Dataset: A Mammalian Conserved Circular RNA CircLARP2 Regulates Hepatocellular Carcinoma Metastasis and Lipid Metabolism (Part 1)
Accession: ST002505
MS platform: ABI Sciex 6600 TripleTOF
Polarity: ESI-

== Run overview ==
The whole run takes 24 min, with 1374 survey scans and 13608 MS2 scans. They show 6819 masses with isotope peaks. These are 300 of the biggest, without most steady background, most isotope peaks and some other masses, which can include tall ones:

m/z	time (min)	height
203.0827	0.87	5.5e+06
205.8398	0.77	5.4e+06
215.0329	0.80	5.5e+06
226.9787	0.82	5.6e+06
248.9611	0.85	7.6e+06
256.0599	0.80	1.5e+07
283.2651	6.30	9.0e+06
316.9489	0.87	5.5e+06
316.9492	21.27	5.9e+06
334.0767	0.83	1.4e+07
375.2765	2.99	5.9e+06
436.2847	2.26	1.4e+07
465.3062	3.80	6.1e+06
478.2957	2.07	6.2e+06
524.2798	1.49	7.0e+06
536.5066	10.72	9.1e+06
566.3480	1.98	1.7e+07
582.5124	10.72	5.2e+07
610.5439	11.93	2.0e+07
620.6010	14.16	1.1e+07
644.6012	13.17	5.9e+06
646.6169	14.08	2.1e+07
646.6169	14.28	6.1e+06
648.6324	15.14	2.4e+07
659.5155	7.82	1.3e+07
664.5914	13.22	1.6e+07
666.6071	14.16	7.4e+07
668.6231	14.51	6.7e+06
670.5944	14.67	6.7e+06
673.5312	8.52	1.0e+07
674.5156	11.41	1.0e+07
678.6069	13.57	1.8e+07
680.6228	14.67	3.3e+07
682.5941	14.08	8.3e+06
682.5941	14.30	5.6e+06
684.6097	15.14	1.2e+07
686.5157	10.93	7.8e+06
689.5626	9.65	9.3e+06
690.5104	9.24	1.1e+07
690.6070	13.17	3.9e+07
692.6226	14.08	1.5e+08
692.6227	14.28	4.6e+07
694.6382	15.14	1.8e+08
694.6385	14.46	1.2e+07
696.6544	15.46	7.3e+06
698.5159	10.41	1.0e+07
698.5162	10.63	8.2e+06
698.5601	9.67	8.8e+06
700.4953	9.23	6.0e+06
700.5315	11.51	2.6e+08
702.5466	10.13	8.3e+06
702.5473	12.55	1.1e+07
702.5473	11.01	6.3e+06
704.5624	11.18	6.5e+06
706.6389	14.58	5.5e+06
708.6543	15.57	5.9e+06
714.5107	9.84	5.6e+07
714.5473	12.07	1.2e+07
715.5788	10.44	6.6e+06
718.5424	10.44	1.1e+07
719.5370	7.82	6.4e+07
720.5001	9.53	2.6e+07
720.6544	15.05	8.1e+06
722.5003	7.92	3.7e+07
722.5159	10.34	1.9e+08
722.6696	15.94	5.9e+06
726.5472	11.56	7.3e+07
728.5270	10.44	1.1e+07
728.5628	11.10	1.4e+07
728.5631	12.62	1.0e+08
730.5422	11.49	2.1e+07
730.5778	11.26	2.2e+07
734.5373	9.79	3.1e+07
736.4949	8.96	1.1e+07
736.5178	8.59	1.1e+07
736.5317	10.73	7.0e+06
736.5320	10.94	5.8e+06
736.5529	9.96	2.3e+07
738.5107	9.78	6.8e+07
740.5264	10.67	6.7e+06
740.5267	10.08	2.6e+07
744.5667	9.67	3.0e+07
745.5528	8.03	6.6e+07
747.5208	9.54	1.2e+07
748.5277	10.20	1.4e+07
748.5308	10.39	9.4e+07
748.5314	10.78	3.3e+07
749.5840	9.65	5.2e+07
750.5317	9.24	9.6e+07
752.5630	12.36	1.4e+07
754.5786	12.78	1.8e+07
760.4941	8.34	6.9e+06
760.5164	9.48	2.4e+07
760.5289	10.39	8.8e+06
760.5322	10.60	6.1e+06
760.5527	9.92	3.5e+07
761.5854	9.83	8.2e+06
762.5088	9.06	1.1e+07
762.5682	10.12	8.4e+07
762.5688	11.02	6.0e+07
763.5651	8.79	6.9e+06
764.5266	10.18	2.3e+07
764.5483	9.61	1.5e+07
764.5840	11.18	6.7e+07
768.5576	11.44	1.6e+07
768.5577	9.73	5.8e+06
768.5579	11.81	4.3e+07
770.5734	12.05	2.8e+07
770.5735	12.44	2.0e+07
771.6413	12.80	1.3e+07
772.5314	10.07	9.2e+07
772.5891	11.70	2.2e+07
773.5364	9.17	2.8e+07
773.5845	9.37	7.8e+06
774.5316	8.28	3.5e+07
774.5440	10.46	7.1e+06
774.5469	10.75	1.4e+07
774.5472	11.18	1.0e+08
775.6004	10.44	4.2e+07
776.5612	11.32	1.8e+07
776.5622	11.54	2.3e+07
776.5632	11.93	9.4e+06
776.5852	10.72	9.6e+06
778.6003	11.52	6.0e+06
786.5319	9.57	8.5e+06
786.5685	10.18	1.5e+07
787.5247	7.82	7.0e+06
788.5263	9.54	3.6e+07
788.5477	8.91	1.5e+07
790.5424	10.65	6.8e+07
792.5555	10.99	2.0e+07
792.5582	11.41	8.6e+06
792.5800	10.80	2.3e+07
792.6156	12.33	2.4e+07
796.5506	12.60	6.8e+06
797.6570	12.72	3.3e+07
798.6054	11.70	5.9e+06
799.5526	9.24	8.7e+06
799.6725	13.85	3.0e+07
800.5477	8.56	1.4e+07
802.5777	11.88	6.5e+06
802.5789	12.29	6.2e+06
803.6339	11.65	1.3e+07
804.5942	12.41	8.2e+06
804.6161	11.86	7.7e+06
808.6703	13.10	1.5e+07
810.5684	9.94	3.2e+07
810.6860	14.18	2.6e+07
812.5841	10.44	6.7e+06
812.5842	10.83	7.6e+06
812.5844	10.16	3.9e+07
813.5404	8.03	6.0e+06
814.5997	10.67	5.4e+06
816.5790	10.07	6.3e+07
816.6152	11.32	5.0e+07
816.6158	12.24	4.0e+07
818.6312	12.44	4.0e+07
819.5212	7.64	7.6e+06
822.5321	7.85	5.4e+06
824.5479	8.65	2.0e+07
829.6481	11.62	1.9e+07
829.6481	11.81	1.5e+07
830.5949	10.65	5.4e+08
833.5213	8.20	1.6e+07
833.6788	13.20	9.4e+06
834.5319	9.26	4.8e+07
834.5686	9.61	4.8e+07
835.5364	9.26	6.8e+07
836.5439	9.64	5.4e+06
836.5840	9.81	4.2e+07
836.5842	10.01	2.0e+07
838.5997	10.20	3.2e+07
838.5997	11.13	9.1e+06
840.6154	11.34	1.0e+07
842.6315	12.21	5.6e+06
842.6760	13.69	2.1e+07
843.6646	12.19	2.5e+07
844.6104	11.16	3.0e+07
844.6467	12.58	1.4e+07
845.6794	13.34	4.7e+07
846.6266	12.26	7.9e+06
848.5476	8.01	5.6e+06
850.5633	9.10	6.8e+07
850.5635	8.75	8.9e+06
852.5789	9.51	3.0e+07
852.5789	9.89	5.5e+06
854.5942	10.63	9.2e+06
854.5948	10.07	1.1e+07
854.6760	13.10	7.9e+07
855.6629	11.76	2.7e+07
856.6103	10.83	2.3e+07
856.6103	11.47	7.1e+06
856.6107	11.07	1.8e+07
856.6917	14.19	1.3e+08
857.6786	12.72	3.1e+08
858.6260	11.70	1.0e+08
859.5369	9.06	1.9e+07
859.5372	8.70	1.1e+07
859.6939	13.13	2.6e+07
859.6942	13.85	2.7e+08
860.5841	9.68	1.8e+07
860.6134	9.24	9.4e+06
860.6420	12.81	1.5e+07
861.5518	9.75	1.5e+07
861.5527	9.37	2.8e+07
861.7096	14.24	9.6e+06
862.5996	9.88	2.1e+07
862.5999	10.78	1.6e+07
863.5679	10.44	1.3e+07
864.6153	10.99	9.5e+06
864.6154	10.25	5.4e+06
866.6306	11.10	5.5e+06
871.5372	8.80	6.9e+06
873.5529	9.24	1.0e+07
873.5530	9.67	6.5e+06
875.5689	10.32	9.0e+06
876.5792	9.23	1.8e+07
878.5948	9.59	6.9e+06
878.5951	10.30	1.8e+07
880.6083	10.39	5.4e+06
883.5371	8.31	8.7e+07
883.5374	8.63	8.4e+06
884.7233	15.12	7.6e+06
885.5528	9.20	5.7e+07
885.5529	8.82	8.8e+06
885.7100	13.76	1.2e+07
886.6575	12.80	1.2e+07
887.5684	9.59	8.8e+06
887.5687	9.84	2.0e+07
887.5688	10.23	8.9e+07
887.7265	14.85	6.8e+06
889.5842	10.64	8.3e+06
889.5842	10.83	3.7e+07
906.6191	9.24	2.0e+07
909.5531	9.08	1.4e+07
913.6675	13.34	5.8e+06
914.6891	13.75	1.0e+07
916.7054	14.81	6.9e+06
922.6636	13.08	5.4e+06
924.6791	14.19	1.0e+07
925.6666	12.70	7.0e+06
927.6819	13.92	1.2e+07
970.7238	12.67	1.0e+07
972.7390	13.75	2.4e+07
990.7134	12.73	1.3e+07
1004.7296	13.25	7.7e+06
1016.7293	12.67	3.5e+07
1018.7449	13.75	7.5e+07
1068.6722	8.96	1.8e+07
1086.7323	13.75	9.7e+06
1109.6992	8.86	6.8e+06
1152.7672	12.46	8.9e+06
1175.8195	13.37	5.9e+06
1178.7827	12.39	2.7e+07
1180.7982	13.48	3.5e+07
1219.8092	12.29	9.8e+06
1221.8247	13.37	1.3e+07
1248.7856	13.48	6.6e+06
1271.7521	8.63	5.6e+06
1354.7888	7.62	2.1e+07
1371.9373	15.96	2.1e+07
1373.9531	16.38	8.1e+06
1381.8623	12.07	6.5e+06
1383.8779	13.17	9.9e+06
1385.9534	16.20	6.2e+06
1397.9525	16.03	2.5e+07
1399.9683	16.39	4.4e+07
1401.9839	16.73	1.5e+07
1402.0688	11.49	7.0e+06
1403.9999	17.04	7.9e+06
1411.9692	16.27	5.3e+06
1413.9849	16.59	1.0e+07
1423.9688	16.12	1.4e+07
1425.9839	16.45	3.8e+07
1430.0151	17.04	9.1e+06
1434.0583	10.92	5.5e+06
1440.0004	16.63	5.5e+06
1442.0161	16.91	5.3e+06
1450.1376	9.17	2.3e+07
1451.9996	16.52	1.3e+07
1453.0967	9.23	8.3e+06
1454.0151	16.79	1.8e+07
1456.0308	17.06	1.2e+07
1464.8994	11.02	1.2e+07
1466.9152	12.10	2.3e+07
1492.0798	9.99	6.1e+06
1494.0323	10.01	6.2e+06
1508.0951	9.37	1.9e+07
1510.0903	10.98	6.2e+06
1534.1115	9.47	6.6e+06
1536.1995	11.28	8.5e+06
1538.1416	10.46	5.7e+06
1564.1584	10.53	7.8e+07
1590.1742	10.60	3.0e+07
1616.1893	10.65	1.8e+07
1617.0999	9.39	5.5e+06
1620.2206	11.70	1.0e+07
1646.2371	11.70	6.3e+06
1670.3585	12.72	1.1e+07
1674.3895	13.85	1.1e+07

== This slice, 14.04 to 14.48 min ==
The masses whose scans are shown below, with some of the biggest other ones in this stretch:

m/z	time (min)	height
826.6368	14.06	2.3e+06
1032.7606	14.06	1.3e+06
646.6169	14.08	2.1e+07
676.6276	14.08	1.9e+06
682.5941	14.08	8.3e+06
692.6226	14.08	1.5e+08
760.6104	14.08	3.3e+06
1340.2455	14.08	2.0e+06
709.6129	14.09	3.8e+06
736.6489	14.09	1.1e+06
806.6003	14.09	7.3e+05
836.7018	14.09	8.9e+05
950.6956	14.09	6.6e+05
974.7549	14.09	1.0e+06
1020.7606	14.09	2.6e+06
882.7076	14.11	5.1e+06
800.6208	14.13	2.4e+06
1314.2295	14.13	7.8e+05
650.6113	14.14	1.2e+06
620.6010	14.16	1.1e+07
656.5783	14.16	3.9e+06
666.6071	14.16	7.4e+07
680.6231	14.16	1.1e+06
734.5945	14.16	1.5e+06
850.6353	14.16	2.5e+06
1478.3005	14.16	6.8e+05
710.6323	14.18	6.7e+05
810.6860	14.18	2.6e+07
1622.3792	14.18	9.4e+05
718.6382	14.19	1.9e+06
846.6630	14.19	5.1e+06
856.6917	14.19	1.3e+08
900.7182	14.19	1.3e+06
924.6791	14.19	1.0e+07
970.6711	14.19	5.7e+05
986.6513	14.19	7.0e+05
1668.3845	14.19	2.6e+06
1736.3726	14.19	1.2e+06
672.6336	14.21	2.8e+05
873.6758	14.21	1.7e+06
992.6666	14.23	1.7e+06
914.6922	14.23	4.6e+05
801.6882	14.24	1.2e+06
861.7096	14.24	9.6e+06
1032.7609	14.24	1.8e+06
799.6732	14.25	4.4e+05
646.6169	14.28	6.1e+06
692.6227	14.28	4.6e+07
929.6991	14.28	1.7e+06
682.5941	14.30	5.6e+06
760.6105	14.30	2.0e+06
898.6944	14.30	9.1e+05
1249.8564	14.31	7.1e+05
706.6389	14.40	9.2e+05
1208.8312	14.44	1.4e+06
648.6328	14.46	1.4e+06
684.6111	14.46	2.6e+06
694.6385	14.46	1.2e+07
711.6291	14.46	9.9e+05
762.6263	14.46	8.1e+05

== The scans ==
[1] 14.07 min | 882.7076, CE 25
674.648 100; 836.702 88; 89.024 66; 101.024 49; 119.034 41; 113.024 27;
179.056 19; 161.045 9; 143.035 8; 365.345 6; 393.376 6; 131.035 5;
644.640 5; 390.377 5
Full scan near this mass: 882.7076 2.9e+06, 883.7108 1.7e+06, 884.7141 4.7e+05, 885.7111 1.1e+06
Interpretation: Composition C51H96NO10-; not identified further. Class: Sphingolipids.

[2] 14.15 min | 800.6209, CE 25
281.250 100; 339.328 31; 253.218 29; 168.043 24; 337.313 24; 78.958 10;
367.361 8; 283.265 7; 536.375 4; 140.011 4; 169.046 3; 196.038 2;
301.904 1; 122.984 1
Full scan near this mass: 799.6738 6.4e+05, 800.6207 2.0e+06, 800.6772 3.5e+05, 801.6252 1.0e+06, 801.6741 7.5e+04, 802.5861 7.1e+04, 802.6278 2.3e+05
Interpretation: Lipid: PE 18:1_22:0 (C45H88NO8P, [M-H]-).

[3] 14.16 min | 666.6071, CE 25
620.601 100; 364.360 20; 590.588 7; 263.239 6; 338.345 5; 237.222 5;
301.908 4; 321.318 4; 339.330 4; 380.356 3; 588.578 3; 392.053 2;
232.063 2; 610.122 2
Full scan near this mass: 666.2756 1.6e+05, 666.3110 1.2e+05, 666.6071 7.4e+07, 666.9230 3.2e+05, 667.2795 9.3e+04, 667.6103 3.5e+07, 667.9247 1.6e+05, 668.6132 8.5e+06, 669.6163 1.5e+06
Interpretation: Composition C41H80NO5-; not identified further. Class: Sphingolipids.

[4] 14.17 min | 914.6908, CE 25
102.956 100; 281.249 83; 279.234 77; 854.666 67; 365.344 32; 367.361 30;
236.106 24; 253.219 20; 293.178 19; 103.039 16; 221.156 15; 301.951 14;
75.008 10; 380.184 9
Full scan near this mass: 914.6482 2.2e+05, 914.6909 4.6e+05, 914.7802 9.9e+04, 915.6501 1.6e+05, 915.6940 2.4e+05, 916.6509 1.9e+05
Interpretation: Level 3: PC 42:2 | C50H96NO8P | [M+HCOO]-. Only the total of carbons and double bonds is known.

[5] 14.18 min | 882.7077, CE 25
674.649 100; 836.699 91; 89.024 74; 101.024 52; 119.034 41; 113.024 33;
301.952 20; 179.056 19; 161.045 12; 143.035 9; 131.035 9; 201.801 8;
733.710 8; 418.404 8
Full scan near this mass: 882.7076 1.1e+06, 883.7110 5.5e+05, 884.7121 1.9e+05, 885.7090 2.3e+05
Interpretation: Composition C51H96NO10-; not identified further. Class: Sphingolipids.

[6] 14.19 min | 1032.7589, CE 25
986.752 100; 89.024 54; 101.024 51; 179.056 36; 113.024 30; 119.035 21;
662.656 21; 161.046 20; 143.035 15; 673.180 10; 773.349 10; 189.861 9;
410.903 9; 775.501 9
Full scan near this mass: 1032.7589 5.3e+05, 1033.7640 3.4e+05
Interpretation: Composition C56H106NO15-; not identified further. Class: Sphingolipids.

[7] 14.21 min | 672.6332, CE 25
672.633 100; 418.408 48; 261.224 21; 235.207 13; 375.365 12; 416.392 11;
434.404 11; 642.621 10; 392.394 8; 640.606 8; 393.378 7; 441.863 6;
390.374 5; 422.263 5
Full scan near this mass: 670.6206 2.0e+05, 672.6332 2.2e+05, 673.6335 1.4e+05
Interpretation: Likely formula C44H83NO3 ([M-H]-, ion C44H82NO3-).

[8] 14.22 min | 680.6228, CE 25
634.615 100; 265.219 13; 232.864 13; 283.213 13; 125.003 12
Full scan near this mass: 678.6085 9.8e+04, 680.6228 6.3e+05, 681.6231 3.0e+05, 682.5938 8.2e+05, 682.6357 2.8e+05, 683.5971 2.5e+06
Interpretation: Composition C42H82NO5-; not identified further. Class: Sphingolipids.

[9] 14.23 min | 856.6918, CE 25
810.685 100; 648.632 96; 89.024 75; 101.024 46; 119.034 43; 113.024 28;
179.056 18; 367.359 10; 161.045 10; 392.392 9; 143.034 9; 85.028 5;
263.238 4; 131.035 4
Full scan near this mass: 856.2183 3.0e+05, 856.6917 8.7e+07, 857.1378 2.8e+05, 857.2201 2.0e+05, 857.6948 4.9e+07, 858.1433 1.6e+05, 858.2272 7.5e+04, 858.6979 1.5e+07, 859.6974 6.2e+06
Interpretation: Composition C49H94NO10-; not identified further.

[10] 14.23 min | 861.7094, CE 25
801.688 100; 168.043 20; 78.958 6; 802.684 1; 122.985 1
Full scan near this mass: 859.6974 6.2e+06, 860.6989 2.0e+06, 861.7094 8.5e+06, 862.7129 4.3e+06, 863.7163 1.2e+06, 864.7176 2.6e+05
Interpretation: Lipid: SM 42:0;O2 (C47H97N2O6P, [M+HCOO]-). Only the total of carbons and double bonds is known.

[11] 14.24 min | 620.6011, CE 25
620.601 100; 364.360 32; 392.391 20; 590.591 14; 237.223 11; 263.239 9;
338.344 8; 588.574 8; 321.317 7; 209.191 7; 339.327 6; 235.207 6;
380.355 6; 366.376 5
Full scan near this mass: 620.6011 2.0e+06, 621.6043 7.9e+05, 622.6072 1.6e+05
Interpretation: Comes out with scan 3, and together they fit one molecule, C40H79NO3, as [M+HCOO]- there and [M-H]- here. [M-H]- of C40H79NO3. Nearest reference: Cer 40:1;O2; the fit is partial. Belongs to ceramide.

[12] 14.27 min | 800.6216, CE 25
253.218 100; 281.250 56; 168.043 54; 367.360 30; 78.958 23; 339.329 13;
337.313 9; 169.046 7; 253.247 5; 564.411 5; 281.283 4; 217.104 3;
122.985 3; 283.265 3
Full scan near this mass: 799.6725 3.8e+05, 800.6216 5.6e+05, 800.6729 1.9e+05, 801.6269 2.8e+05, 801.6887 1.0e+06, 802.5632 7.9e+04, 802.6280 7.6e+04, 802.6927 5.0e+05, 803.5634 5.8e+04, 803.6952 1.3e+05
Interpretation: [M-H]- of PE 40:1, C45H88NO8P (rule-based lipid annotation).

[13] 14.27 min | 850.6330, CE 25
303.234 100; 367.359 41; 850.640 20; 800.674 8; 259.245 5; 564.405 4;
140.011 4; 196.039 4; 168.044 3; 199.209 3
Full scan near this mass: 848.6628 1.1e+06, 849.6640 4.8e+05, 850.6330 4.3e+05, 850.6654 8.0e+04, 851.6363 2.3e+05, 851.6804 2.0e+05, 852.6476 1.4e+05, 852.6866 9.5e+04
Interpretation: Level 3: PE 20:4_24:0 | C49H90NO8P | [M-H]-.

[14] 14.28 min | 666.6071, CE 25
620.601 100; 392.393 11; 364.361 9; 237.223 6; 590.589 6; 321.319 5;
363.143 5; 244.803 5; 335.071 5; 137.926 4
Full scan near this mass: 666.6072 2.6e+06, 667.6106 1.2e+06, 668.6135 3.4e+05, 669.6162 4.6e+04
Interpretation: Elutes with scan 11, and the two masses fit one molecule, C40H79NO3, as [M-H]- there and [M+HCOO]- here. That would make the ion C41H80NO5-.

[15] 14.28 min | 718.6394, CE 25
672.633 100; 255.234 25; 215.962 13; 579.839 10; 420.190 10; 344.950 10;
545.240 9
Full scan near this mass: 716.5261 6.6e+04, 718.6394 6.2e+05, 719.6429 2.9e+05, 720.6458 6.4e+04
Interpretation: Comes out with scan 7, and together they fit one molecule, C44H83NO3, as [M-H]- there and [M+HCOO]- here. That would make the ion C45H84NO5-.

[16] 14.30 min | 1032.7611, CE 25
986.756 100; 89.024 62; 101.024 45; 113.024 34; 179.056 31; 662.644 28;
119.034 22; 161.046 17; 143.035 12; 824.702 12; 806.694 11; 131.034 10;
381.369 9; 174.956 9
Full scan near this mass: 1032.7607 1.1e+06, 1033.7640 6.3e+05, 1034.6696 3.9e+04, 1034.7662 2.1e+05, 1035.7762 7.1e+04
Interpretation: Composition C56H106NO15-; not identified further. Class: Sphingolipids.

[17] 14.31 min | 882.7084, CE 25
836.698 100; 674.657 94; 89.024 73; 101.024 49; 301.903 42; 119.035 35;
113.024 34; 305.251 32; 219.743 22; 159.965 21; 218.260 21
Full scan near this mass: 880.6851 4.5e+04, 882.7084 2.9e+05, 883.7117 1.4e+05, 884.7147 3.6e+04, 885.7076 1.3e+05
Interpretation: Composition C51H96NO10-; not identified further.

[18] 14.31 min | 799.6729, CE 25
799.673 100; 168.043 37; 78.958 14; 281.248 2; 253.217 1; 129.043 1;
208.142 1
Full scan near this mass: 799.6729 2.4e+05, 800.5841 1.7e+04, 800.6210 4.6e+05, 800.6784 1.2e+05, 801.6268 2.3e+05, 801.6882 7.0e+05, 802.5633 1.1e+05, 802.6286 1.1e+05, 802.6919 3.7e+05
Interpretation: Likely formula C46H93N2O6P ([M-H]-, ion C46H92N2O6P-).

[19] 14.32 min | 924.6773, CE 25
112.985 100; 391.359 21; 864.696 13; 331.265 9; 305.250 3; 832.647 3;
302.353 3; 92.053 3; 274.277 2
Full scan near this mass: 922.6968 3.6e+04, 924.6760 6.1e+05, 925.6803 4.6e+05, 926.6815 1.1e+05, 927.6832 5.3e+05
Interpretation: Elutes with scan 9, and the two masses fit one molecule, C48H93NO8, as [M+HCOO]- there and [M+HCOO+HCOONa]- here. The ion is then C50H95NNaO12-.

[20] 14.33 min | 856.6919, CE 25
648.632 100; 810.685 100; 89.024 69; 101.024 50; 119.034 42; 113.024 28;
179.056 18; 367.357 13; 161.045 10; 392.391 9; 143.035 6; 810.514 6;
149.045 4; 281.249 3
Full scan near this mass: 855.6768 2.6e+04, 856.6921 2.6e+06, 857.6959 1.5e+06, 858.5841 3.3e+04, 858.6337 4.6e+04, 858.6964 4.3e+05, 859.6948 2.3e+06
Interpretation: Composition C49H94NO10-; not identified further.

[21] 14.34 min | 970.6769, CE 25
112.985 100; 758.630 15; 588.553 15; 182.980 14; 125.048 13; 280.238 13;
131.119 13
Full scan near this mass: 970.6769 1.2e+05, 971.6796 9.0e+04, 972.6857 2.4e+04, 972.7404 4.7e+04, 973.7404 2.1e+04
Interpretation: Tentative composition C51H98NNaO12P-. Another ion of the same compound would help confirm this.

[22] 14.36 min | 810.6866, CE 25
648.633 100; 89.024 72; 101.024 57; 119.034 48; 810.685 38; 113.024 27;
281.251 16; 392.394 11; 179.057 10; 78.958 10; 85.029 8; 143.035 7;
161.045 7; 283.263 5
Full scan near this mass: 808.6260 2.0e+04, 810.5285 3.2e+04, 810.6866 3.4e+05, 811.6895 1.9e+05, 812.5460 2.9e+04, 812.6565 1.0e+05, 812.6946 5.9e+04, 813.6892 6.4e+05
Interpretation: Comes out with scan 9, and together they fit one molecule, C48H93NO8, as [M+HCOO]- there and [M-H]- here. Lipid HexCer 42:1;O2 (C48H93NO8, [M-H]-); chains and positions are not fixed.

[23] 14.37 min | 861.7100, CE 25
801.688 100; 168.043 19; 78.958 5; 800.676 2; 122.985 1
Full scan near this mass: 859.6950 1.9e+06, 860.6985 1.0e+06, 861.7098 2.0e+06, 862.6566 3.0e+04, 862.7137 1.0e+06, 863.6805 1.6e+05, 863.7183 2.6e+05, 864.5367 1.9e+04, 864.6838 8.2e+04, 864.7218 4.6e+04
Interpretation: sphingomyelin; SM 42:0;O2; C47H97N2O6P; [M+HCOO]-.

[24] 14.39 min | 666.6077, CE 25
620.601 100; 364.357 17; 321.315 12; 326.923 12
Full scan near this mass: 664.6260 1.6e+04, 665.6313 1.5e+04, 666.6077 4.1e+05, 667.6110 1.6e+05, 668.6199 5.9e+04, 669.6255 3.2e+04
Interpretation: Appears at about the same time as scan 11, and together they fit one molecule, C40H79NO3, as [M-H]- there and [M+HCOO]- here. That would make the ion C41H80NO5-.

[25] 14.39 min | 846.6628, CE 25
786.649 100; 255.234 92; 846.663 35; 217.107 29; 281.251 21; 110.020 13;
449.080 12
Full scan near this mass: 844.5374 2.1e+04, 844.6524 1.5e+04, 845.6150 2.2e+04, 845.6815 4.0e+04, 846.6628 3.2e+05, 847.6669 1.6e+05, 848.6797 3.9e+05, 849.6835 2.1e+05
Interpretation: Appears at about the same time as scan 22, and together they fit one molecule, C48H93NO8, as [M-H]- there and [M+Cl]- here. From this scan alone: Tentative composition C47H93NO9P-.

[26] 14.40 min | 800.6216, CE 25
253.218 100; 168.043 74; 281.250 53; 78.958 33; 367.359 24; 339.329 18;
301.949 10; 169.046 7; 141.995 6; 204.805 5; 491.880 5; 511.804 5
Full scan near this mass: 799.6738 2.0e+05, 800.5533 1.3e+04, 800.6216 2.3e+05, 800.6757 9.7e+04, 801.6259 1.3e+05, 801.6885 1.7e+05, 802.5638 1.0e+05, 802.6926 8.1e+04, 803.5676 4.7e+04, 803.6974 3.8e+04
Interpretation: Likely formula C45H88NO8P ([M-H]-, ion C45H87NO8P-). Class: Glycerophospholipids.

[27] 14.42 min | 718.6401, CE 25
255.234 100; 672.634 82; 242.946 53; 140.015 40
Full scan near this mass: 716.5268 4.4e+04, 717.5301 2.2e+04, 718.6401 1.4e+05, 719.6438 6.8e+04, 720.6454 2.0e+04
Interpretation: This mass peaks at the same time as that of scan 7, and together they fit one molecule, C44H83NO3, as [M-H]- there and [M+HCOO]- here. So this ion is probably C45H84NO5-.

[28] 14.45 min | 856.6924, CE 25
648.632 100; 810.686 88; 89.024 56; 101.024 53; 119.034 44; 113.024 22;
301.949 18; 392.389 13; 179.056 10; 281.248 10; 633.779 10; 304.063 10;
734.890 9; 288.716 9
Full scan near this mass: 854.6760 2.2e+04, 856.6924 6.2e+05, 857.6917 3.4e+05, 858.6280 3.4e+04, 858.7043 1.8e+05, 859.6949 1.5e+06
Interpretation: Elutes with scan 22, and the two masses fit one molecule, C48H93NO8, as [M-H]- there and [M+HCOO]- here. So this ion is probably C49H94NO10-.

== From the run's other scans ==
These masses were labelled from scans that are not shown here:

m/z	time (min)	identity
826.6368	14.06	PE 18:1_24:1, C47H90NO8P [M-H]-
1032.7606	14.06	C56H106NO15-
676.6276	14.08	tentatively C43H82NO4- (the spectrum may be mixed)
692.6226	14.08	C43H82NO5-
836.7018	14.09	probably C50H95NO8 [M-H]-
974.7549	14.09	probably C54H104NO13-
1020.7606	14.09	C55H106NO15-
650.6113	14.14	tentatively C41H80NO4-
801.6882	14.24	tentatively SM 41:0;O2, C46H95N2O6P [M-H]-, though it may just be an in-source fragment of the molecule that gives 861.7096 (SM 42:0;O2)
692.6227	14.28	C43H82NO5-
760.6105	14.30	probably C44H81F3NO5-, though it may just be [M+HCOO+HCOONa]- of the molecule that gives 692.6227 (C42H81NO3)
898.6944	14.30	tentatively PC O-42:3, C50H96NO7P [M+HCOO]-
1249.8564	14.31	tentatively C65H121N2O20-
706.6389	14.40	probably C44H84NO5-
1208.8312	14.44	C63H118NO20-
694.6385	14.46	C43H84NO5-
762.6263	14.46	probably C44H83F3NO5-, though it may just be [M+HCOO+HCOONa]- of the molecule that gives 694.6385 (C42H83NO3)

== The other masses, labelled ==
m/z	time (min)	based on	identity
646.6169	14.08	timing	probably [M-H]- of the molecule that gives 692.6226 (C42H81NO3)
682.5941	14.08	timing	probably [M+Cl]- of the molecule that gives 692.6226 (C42H81NO3)
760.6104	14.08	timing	probably [M+HCOO+HCOONa]- of the molecule that gives 692.6226 (C42H81NO3)
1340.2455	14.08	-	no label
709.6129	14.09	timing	probably [M+NO3]- of the molecule that gives 692.6226 (C42H81NO3)
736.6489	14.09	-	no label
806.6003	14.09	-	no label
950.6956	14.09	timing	probably [M+CF3COO]- of the molecule that gives 836.7018 (C50H95NO8)
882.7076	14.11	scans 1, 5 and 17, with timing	probably [M+HCOO]- of the molecule that gives 836.7018 (C50H95NO8)
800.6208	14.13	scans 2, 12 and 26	PE 18:1_22:0, C45H88NO8P [M-H]-
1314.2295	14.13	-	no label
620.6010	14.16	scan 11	tentatively Cer 40:1;O2 or an isomer, C40H79NO3 [M-H]-
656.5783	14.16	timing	probably [M+Cl]- of the molecule that gives 620.6010 (tentatively Cer 40:1;O2 or an isomer)
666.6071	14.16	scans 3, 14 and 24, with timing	probably [M+HCOO]- of the molecule that gives 620.6010 (tentatively Cer 40:1;O2 or an isomer)
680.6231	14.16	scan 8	C42H82NO5-
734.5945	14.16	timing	probably [M+CF3COO]- of the molecule that gives 620.6010 (tentatively Cer 40:1;O2 or an isomer)
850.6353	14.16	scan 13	PE 20:4_24:0, C49H90NO8P [M-H]-
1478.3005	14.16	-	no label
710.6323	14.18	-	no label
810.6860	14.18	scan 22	HexCer 42:1;O2, C48H93NO8 [M-H]-
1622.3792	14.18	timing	probably [2M-H]- of the molecule that gives 810.6860 (HexCer 42:1;O2)
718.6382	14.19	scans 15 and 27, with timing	probably [M+HCOO]- of the molecule that gives 672.6336 (C44H83NO3)
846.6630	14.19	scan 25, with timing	tentatively C47H93NO9P-, though it may just be [M+Cl]- of the molecule that gives 810.6860 (HexCer 42:1;O2)
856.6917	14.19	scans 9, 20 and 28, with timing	probably [M+HCOO]- of the molecule that gives 810.6860 (HexCer 42:1;O2)
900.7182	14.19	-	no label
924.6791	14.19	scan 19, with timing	tentatively C50H95NNaO12-, though it may just be [M+CF3COO]- of the molecule that gives 810.6860 (HexCer 42:1;O2)
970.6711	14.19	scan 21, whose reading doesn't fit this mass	no label
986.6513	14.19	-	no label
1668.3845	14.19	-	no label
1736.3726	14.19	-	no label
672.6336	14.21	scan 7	probably C44H83NO3 [M-H]-
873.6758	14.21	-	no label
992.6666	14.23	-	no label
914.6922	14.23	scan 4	PC 42:2, C50H96NO8P [M+HCOO]-
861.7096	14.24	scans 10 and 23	SM 42:0;O2, C47H97N2O6P [M+HCOO]-
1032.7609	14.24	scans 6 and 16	C56H106NO15-
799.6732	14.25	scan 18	probably C46H93N2O6P [M-H]-
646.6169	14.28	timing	probably [M-H]- of the molecule that gives 692.6227 (C42H81NO3)
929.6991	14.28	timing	probably [M+HCOO+HCOONa]- of the molecule that gives 861.7096 (SM 42:0;O2)
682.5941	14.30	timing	probably [M+Cl]- of the molecule that gives 692.6227 (C42H81NO3)
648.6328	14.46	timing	probably [M-H]- of the molecule that gives 694.6385 (C42H83NO3)
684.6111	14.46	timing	probably [M+Cl]- of the molecule that gives 694.6385 (C42H83NO3)
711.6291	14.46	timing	probably [M+NO3]- of the molecule that gives 694.6385 (C42H83NO3)

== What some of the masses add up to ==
- At 14.08 min, 5 masses probably come from one molecule, C42H81NO3: 692.6226 [M+HCOO]-, 646.6169 [M-H]-, 682.5941 [M+Cl]-, 709.6129 [M+NO3]- and 760.6104 [M+HCOO+HCOONa]-.
- At 14.09 min, 3 masses probably come from one molecule, C50H95NO8: 836.7018 [M-H]-, 882.7076 [M+HCOO]- and 950.6956 [M+CF3COO]-.
- At 14.16 min, 4 masses probably come from one molecule, tentatively Cer 40:1;O2 or an isomer (C40H79NO3): 620.6010 [M-H]-, 666.6071 [M+HCOO]-, 656.5783 [M+Cl]- and 734.5945 [M+CF3COO]-.
- At 14.18 min, 3 masses probably come from one molecule, HexCer 42:1;O2 (C48H93NO8): 810.6860 [M-H]-, 856.6917 [M+HCOO]- and 1622.3792 [2M-H]-.
- At 14.21 min, 2 masses probably come from one molecule, C44H83NO3: 672.6336 [M-H]- and 718.6382 [M+HCOO]-.
- At 14.24 min, 2 masses probably come from one molecule, SM 42:0;O2 (C47H97N2O6P): 861.7096 [M+HCOO]- and 929.6991 [M+HCOO+HCOONa]-.
- At 14.28 min, 3 masses probably come from one molecule, C42H81NO3: 692.6227 [M+HCOO]-, 646.6169 [M-H]- and 682.5941 [M+Cl]-.
- At 14.46 min, 4 masses probably come from one molecule, C42H83NO3: 694.6385 [M+HCOO]-, 648.6328 [M-H]-, 684.6111 [M+Cl]- and 711.6291 [M+NO3]-.